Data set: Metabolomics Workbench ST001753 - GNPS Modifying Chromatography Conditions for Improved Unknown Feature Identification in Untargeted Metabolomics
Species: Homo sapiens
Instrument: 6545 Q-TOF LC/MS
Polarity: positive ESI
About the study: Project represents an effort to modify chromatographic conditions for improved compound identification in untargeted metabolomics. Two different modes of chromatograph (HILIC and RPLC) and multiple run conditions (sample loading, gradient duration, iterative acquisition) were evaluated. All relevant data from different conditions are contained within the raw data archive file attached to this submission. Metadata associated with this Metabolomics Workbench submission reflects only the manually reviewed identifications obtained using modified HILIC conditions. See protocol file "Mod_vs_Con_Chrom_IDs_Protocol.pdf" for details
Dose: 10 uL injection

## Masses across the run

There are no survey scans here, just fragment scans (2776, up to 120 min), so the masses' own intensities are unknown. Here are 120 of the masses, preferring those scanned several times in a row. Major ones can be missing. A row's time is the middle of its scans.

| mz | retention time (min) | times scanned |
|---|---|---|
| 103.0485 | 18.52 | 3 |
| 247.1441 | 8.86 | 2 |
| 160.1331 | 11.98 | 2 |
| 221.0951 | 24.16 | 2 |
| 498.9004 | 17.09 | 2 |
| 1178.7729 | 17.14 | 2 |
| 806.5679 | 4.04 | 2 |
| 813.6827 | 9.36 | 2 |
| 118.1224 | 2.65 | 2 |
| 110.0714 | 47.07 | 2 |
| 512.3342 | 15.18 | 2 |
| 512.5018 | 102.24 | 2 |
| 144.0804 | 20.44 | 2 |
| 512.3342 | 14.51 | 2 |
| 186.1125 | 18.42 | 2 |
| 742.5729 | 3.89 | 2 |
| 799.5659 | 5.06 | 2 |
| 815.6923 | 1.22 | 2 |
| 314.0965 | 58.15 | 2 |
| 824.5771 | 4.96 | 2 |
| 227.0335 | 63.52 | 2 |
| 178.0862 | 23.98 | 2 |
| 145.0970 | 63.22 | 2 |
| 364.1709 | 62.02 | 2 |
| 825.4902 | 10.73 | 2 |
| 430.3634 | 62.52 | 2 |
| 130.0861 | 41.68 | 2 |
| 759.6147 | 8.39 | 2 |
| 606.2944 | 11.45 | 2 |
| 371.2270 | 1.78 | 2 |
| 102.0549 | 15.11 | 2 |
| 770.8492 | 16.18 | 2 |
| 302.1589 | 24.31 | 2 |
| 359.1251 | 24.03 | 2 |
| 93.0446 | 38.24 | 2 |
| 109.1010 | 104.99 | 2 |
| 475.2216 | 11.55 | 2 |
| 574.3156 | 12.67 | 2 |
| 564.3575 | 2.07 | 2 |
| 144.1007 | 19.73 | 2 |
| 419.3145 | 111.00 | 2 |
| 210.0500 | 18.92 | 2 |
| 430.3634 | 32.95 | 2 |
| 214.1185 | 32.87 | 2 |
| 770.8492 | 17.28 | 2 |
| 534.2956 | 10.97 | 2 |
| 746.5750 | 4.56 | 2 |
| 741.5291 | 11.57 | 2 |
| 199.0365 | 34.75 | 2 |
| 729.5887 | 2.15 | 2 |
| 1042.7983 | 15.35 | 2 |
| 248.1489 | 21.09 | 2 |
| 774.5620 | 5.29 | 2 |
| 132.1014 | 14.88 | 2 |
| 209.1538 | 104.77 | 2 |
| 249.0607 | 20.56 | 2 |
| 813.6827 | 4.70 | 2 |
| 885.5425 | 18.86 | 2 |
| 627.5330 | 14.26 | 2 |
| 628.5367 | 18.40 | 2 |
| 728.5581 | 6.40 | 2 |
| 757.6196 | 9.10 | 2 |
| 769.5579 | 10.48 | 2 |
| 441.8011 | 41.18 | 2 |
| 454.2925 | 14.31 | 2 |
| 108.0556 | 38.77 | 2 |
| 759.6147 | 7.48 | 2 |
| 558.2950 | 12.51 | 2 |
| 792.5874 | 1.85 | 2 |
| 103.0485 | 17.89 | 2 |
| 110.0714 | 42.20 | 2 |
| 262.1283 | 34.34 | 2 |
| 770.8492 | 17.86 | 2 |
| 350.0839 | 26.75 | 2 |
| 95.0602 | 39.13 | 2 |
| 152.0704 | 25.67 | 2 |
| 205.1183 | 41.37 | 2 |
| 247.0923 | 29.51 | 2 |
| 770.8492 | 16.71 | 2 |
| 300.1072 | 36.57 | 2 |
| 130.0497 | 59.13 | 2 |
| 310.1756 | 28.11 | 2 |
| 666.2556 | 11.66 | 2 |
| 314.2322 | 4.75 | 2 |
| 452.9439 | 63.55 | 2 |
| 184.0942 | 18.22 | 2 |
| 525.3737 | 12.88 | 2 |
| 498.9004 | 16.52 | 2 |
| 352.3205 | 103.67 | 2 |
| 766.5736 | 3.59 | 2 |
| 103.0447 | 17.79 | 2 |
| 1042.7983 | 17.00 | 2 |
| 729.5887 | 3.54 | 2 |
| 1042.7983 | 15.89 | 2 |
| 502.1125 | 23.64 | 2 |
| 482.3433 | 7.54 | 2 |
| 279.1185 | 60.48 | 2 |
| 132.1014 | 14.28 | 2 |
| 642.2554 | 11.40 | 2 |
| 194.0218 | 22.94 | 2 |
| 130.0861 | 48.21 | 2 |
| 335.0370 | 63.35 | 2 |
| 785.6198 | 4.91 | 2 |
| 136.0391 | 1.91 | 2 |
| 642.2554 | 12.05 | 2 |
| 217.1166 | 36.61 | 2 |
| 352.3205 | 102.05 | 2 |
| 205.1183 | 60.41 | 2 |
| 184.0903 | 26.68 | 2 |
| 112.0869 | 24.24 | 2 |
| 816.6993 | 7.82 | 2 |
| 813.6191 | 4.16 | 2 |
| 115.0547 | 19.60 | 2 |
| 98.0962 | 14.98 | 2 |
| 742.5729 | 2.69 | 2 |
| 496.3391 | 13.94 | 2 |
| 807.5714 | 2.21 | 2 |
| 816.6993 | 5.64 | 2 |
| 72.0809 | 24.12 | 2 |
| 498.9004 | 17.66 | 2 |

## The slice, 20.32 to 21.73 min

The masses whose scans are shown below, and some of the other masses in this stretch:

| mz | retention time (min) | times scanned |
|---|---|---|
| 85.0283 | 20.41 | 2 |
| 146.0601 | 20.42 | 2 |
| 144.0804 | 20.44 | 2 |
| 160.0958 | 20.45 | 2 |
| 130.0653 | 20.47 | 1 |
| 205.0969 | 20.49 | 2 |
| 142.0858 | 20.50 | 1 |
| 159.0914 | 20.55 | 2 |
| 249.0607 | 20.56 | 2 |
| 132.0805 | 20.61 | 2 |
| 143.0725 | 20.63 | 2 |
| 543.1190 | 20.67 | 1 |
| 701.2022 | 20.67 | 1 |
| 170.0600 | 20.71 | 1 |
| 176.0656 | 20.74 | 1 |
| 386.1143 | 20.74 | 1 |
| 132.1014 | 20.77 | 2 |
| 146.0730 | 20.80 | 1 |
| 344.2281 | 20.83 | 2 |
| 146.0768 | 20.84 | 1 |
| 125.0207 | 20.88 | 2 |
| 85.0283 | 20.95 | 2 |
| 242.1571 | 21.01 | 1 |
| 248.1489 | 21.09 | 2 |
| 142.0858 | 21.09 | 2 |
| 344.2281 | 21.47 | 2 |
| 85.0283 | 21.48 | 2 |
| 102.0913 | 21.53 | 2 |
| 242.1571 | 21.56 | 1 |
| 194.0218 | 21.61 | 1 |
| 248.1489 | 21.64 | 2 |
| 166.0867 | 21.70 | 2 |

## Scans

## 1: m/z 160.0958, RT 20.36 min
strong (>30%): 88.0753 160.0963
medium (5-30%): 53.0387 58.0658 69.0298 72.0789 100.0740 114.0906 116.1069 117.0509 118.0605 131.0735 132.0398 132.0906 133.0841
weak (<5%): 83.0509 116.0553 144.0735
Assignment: Likely formula C7H13NO3 ([M+H]+, ion C7H14NO3+). This scan alone may not settle the call.
Peaks:
53.0387: C4H5+ loss of C3H9NO3
58.0658: C3H8N+ loss of C4H6O3
88.0753: C4H10NO+ loss of C3H4O2
114.0906: C6H12NO+ loss of CH2O2
116.1069: C6H14NO+ loss of CO2
160.0963: C7H14NO3+ (precursor)

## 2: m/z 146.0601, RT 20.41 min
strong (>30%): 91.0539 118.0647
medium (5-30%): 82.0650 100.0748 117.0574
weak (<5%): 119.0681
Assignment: The ion is C9H8NO+.
Peaks:
91.0539: C7H7+ loss of C2HNO
117.0574: C8H7N+•
118.0647: C8H8N+ loss of CO

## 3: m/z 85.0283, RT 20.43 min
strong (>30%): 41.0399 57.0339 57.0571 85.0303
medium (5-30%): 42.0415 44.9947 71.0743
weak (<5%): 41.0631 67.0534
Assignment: Neutral losses: CO to 57.0339. Fragments with one fitting formula: 57.0339 C3H5O+. No formula scored well. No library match.

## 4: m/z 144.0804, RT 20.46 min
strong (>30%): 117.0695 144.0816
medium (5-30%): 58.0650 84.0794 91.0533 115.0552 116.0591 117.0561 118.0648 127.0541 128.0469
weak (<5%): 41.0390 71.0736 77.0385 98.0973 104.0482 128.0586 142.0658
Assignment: The ion is C10H10N+. Possibly formed in the source.
Peaks:
41.0390: C3H5+ loss of C7H5N
77.0385: C6H5+ loss of C4H5N
91.0533: C7H7+ loss of C3H3N
117.0695: C9H9+ loss of HCN
118.0648: C8H8N+ loss of C2H2
127.0541: C10H7+ loss of NH3
144.0816: C10H10N+ (precursor)

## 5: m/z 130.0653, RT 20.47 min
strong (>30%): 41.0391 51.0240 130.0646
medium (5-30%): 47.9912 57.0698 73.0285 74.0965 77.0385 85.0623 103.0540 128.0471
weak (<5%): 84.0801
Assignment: Best ion formula, uncertain: C9H8N+.

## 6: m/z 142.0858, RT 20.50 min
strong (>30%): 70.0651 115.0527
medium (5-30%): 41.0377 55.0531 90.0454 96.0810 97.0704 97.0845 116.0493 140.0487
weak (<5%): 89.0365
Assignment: The ion is C7H12NO2+. Some main peaks are unassigned, so the spectrum may be mixed.

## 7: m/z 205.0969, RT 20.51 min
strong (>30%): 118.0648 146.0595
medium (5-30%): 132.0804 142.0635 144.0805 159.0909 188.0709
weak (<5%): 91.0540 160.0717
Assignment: C11H12N2O2, seen as [M+H]+. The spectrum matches Tryptophan, c1ccc2[nH]cc(CC(N)C(=O)O)c2c1 (MSI level 2).
Peaks:
91.0540: C7H7+ loss of C4H6N2O2
118.0648: C8H8N+ (piece *c1c[nH]c2ccccc12)
132.0804: C9H10N+ (piece *Cc1c[nH]c2ccccc12)
144.0805: C10H10N+ loss of CH3NO2
146.0595: C9H8NO+ loss of C2H5NO
159.0909: C10H11N2+ tryptophan immonium
188.0709: C11H10NO2+ loss of NH3

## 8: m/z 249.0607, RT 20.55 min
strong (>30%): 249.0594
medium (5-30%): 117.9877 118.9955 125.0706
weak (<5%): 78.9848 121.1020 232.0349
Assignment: Comes out with scan 7, and the two masses fit one molecule, C11H12N2O2, as [M+H]+ there and [M+2Na-H]+ here. Without that clue: Fragments with one fitting formula: 125.0706 C6H9N2O+. Tentative formulas, best first: C10H9N4O4+ 0.64. If right, neutral C10H8N4O4, [M+H]+. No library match.

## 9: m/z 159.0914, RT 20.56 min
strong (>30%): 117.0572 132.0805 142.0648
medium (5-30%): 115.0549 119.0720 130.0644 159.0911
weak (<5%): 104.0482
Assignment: Likely formula C10H10N2 ([M+H]+, ion C10H11N2+).
Peaks:
115.0549: C9H7+ loss of CH4N2
117.0572: C8H7N+•
130.0644: C9H8N+ loss of CH3N
132.0805: C9H10N+ loss of HCN
142.0648: C10H8N+ loss of NH3
159.0911: C10H11N2+ (precursor)
Possible structures for C10H10N2 [M+H]+ (probability):
1,2,3,4-tetrahydropyrrolo[2,3-b]indole, c1ccc2c3c([nH]c2c1)NCC3: 15%
something else: 85%

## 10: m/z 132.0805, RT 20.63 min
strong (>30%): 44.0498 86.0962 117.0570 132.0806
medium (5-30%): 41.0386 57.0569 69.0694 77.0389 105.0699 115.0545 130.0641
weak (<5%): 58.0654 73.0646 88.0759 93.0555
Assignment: The ion is C9H10N+.
Peaks:
41.0386: C3H5+ loss of C6H5N
44.0498: C2H6N+ loss of C7H4
77.0389: C6H5+ loss of C3H5N
105.0699: C8H9+ loss of HCN
115.0545: C9H7+ loss of NH3
117.0570: C8H7N+•
132.0806: C9H10N+ (precursor)

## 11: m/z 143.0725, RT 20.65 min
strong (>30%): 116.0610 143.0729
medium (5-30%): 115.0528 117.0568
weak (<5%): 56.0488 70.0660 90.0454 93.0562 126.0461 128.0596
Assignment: Neutral losses: HCN to 116.0610. No formula scored well. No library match.

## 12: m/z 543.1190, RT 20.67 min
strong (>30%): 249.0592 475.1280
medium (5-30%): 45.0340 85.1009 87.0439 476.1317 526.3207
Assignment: Best ion formula, uncertain: C27H22F3N2O5S+.
Peaks:
45.0340: C2H5O+
85.1009: C6H13+
87.0439: C4H7O2+
Possible structures for C27H21F3N2O5S [M+H]+ (probability):
elismetrep, O=C(O)c1ccc(S(=O)(=O)N(Cc2ccc(OC(F)(F)F)cc2)c2ncc3ccccc3c2C2CC2)cc1: 36%
something else: 64%

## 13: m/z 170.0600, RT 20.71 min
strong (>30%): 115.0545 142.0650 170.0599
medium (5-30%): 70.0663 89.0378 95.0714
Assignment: The ion is C11H8NO+.
Peaks:
89.0378: C7H5+ loss of C4H3NO
115.0545: C9H7+ loss of C2HNO
142.0650: C10H8N+ loss of CO
170.0599: C11H8NO+ (precursor)

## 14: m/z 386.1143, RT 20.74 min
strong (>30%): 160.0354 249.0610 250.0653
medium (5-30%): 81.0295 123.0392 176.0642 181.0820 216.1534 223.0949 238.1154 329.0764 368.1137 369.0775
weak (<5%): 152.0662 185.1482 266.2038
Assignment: Tentative formulas, best first: C17H21N3NaO4S+ 0.09. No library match.

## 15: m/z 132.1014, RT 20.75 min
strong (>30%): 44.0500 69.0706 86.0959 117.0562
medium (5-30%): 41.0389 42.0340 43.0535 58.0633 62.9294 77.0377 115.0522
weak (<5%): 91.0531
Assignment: [M+H]+ of C6H13NO2; probably Leucine, CC(C)CC(N)C(=O)O or a near isomer. Class: Carboxylic acids and derivatives.
Peaks:
41.0389: C3H5+ loss of C3H9NO2
42.0340: C2H4N+ loss of C4H10O2
43.0535: C3H7+ loss of C3H7NO2
44.0500: C2H6N+ loss of C4H8O2
69.0706: C5H9+ loss of CH5NO2
86.0959: C5H12N+ loss of CH2O2

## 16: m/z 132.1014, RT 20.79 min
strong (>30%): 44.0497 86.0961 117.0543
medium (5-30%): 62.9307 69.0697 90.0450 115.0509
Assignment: [M+H]+ of C6H13NO2; probably Leucine, CC(C)CC(N)C(=O)O or a near isomer.
Peaks:
44.0497: C2H6N+ loss of C4H8O2
69.0697: C5H9+ loss of CH5NO2
86.0961: C5H12N+ loss of CH2O2

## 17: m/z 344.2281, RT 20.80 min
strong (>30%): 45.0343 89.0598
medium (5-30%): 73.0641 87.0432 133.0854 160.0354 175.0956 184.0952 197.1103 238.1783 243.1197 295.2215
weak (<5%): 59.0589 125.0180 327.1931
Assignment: Best structure, with high confidence: heptaethylene glycol, OCCOCCOCCOCCOCCOCCOCCO (C14H30O8, [M+NH4]+). This scan alone may not settle the call.
Peaks:
45.0343: C2H5O+
73.0641: C4H9O+
87.0432: C4H7O2+
89.0598: C4H9O2+ (piece *CCOCCO)
133.0854: C6H13O3+ (piece *CCOCCOCCO)
175.0956: C8H15O4+
Possible structures for C14H30O8 [M+NH4]+ (probability):
heptaethylene glycol, OCCOCCOCCOCCOCCOCCOCCO: 91%
something else: 9%

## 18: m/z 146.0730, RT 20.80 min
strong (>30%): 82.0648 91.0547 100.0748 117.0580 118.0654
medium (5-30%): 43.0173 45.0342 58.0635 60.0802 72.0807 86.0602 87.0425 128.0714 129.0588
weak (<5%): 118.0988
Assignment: Fragments with one fitting formula: 118.0654 C8H8N+, 91.0547 C7H7+, 82.0648 C5H8N+, 72.0807 C4H10N+, 60.0802 C3H10N+. Possible markers: 91.0547 (benzyl or tropylium). No formula scored well. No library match.

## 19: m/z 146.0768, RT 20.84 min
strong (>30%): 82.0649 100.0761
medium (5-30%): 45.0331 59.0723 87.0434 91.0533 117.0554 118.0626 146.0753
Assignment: No formula scored well. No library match.

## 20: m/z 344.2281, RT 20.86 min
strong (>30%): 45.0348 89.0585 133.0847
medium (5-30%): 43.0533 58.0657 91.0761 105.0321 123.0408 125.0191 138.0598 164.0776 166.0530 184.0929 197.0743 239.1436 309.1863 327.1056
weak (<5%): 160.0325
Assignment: The ion is C14H34NO8+. This scan alone may not settle the call.

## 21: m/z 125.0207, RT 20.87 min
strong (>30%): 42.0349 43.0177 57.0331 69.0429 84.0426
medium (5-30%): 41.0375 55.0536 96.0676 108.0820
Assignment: Best ion formula, uncertain: C4H6NaO3+.

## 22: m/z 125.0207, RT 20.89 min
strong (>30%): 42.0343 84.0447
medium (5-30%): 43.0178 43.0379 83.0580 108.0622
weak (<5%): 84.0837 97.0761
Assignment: Best ion formula, uncertain: C4H6NaO3+. This scan alone may not settle the call. Some main peaks are unassigned, so the spectrum may be mixed.

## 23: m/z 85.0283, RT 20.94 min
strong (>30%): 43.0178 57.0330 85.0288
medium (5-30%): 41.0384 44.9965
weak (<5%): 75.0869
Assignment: The ion is C4H5O2+. This scan alone may not settle the call.
Peaks:
41.0384: C3H5+ loss of CO2
43.0178: C2H3O+ loss of C2H2O
44.9965: CHO2+ loss of C3H4
57.0330: C3H5O+ loss of CO
85.0288: C4H5O2+ (precursor)

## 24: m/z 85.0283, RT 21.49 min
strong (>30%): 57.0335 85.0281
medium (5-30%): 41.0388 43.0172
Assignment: The ion is C4H5O2+. This scan alone may not settle the call.
Peaks:
41.0388: C3H5+ loss of CO2
43.0172: C2H3O+ loss of C2H2O
57.0335: C3H5O+ loss of CO
85.0281: C4H5O2+ (precursor)
Possible structures for C4H4O2 [M+H]+ (probability):
2(5H)-Furanone, O=C1C=CCO1: 8%
3-methylcyclopropane-1,2-dione, CC1C(=O)C1=O: 4%
something else: 88%

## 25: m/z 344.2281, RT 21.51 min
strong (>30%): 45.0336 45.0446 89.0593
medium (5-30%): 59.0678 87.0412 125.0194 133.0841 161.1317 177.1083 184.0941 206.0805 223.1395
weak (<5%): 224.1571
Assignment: Fragments with one fitting formula: 161.1317 C12H17+, 89.0593 C4H9O2+, 45.0336 C2H5O+. Possible markers: 89.0593 (polyethylene glycol unit). No formula scored well. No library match.

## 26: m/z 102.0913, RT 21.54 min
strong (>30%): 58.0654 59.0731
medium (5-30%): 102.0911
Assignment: [M]+ of C5H12NO; probably Glycine betaine aldehyde, C[N+](C)(C)CC=O or a near isomer.
Peaks:
58.0654: C3H8N+ loss of C2H4O
102.0911: C5H12NO+ (precursor)
Possible structures for C5H12NO [M]+ (probability):
Glycine betaine aldehyde, C[N+](C)(C)CC=O: 47%
something else: 53%

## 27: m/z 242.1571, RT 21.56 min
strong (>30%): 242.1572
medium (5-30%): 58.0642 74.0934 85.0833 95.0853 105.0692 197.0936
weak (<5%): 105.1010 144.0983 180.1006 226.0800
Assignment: Fragments with one fitting formula: 95.0853 C7H11+. No formula scored well. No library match.

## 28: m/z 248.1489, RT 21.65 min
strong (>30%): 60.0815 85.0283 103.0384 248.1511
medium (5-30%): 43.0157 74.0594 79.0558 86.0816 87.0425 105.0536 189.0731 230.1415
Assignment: CAR 4:0;O, C11H21NO5, [M+H]+; acylcarnitine by its class-specific fragments. Only the carbons, unsaturation and extra oxygens of the chain are known.
Peaks:
60.0815: C3H10N+ loss of C8H12O5
74.0594: C3H8NO+ loss of C8H14O4
85.0283: C4H5O2+ loss of C7H17NO3
103.0384: C4H7O3+ loss of C7H15NO2
105.0536: C4H9O3+ loss of C7H13NO2
248.1511: C11H22NO5+ (precursor)

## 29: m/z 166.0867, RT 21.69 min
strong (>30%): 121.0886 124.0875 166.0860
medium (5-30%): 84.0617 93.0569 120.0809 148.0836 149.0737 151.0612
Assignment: Likely formula C9H11NO2 ([M+H]+, ion C9H12NO2+). This scan alone may not settle the call.
Peaks:
93.0569: C6H7N+•
120.0809: C8H10N+ loss of CH2O2
121.0886: C8H11N+•
166.0860: C9H12NO2+ (precursor)

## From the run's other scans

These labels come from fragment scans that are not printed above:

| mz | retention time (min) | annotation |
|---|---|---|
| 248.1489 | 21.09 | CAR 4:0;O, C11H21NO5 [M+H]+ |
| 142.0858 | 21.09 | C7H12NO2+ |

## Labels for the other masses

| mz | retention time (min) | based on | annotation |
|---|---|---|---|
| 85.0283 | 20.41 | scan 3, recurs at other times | unassigned (perhaps background, or a peak's tail) |
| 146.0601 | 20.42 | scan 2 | C9H8NO+ |
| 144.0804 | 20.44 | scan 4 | C10H10N+ |
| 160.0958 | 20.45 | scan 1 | probably C7H13NO3 [M+H]+ |
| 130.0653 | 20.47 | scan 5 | tentatively C9H8N+ |
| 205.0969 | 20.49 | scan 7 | putatively Tryptophan, C11H12N2O2 [M+H]+ |
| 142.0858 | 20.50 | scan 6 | probably C7H12NO2+ (the spectrum may be mixed) |
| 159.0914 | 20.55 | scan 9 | probably C10H10N2 [M+H]+ |
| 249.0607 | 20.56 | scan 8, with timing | probably [M+2Na-H]+ of the molecule that gives 205.0969 (putatively Tryptophan) |
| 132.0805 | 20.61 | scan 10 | C9H10N+ |
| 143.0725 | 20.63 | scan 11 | unassigned |
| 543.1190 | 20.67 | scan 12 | tentatively C27H22F3N2O5S+ |
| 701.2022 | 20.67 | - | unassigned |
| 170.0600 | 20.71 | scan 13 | C11H8NO+ |
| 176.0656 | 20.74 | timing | probably [M+2Na-H]+ of the molecule that gives 132.1014 (likely Leucine or an isomer) |
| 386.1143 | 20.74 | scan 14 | unassigned |
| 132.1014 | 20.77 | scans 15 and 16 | likely Leucine or an isomer, C6H13NO2 [M+H]+ |
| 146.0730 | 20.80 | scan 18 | unassigned |
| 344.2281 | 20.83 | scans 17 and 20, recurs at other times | likely heptaethylene glycol, C14H30O8 [M+NH4]+, usually a lab contaminant (perhaps background, or a peak's tail) |
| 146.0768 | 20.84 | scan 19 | unassigned |
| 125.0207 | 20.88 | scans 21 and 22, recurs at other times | tentatively C4H6NaO3+ (perhaps background, or a peak's tail) |
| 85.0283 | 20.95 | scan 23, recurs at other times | probably C4H5O2+ (perhaps background, or a peak's tail) |
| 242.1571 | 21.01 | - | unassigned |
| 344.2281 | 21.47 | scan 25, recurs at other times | unassigned (perhaps background, or a peak's tail) |
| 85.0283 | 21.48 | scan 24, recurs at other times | probably C4H5O2+ (perhaps background, or a peak's tail) |
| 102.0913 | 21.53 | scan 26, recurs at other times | likely Glycine betaine aldehyde or an isomer, C5H12NO [M]+ (perhaps background, or a peak's tail) |
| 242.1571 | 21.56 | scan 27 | unassigned |
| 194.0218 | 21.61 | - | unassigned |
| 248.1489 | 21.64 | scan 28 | CAR 4:0;O, C11H21NO5 [M+H]+ |
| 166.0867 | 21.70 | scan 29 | probably C9H11NO2 [M+H]+ |

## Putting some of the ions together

- At 20.49 min, 2 masses probably come from one molecule, putatively Tryptophan (C11H12N2O2): 205.0969 [M+H]+ and 249.0607 [M+2Na-H]+.
- At 20.77 min, 2 masses probably come from one molecule, likely Leucine or an isomer (C6H13NO2): 132.1014 [M+H]+ and 176.0656 [M+2Na-H]+.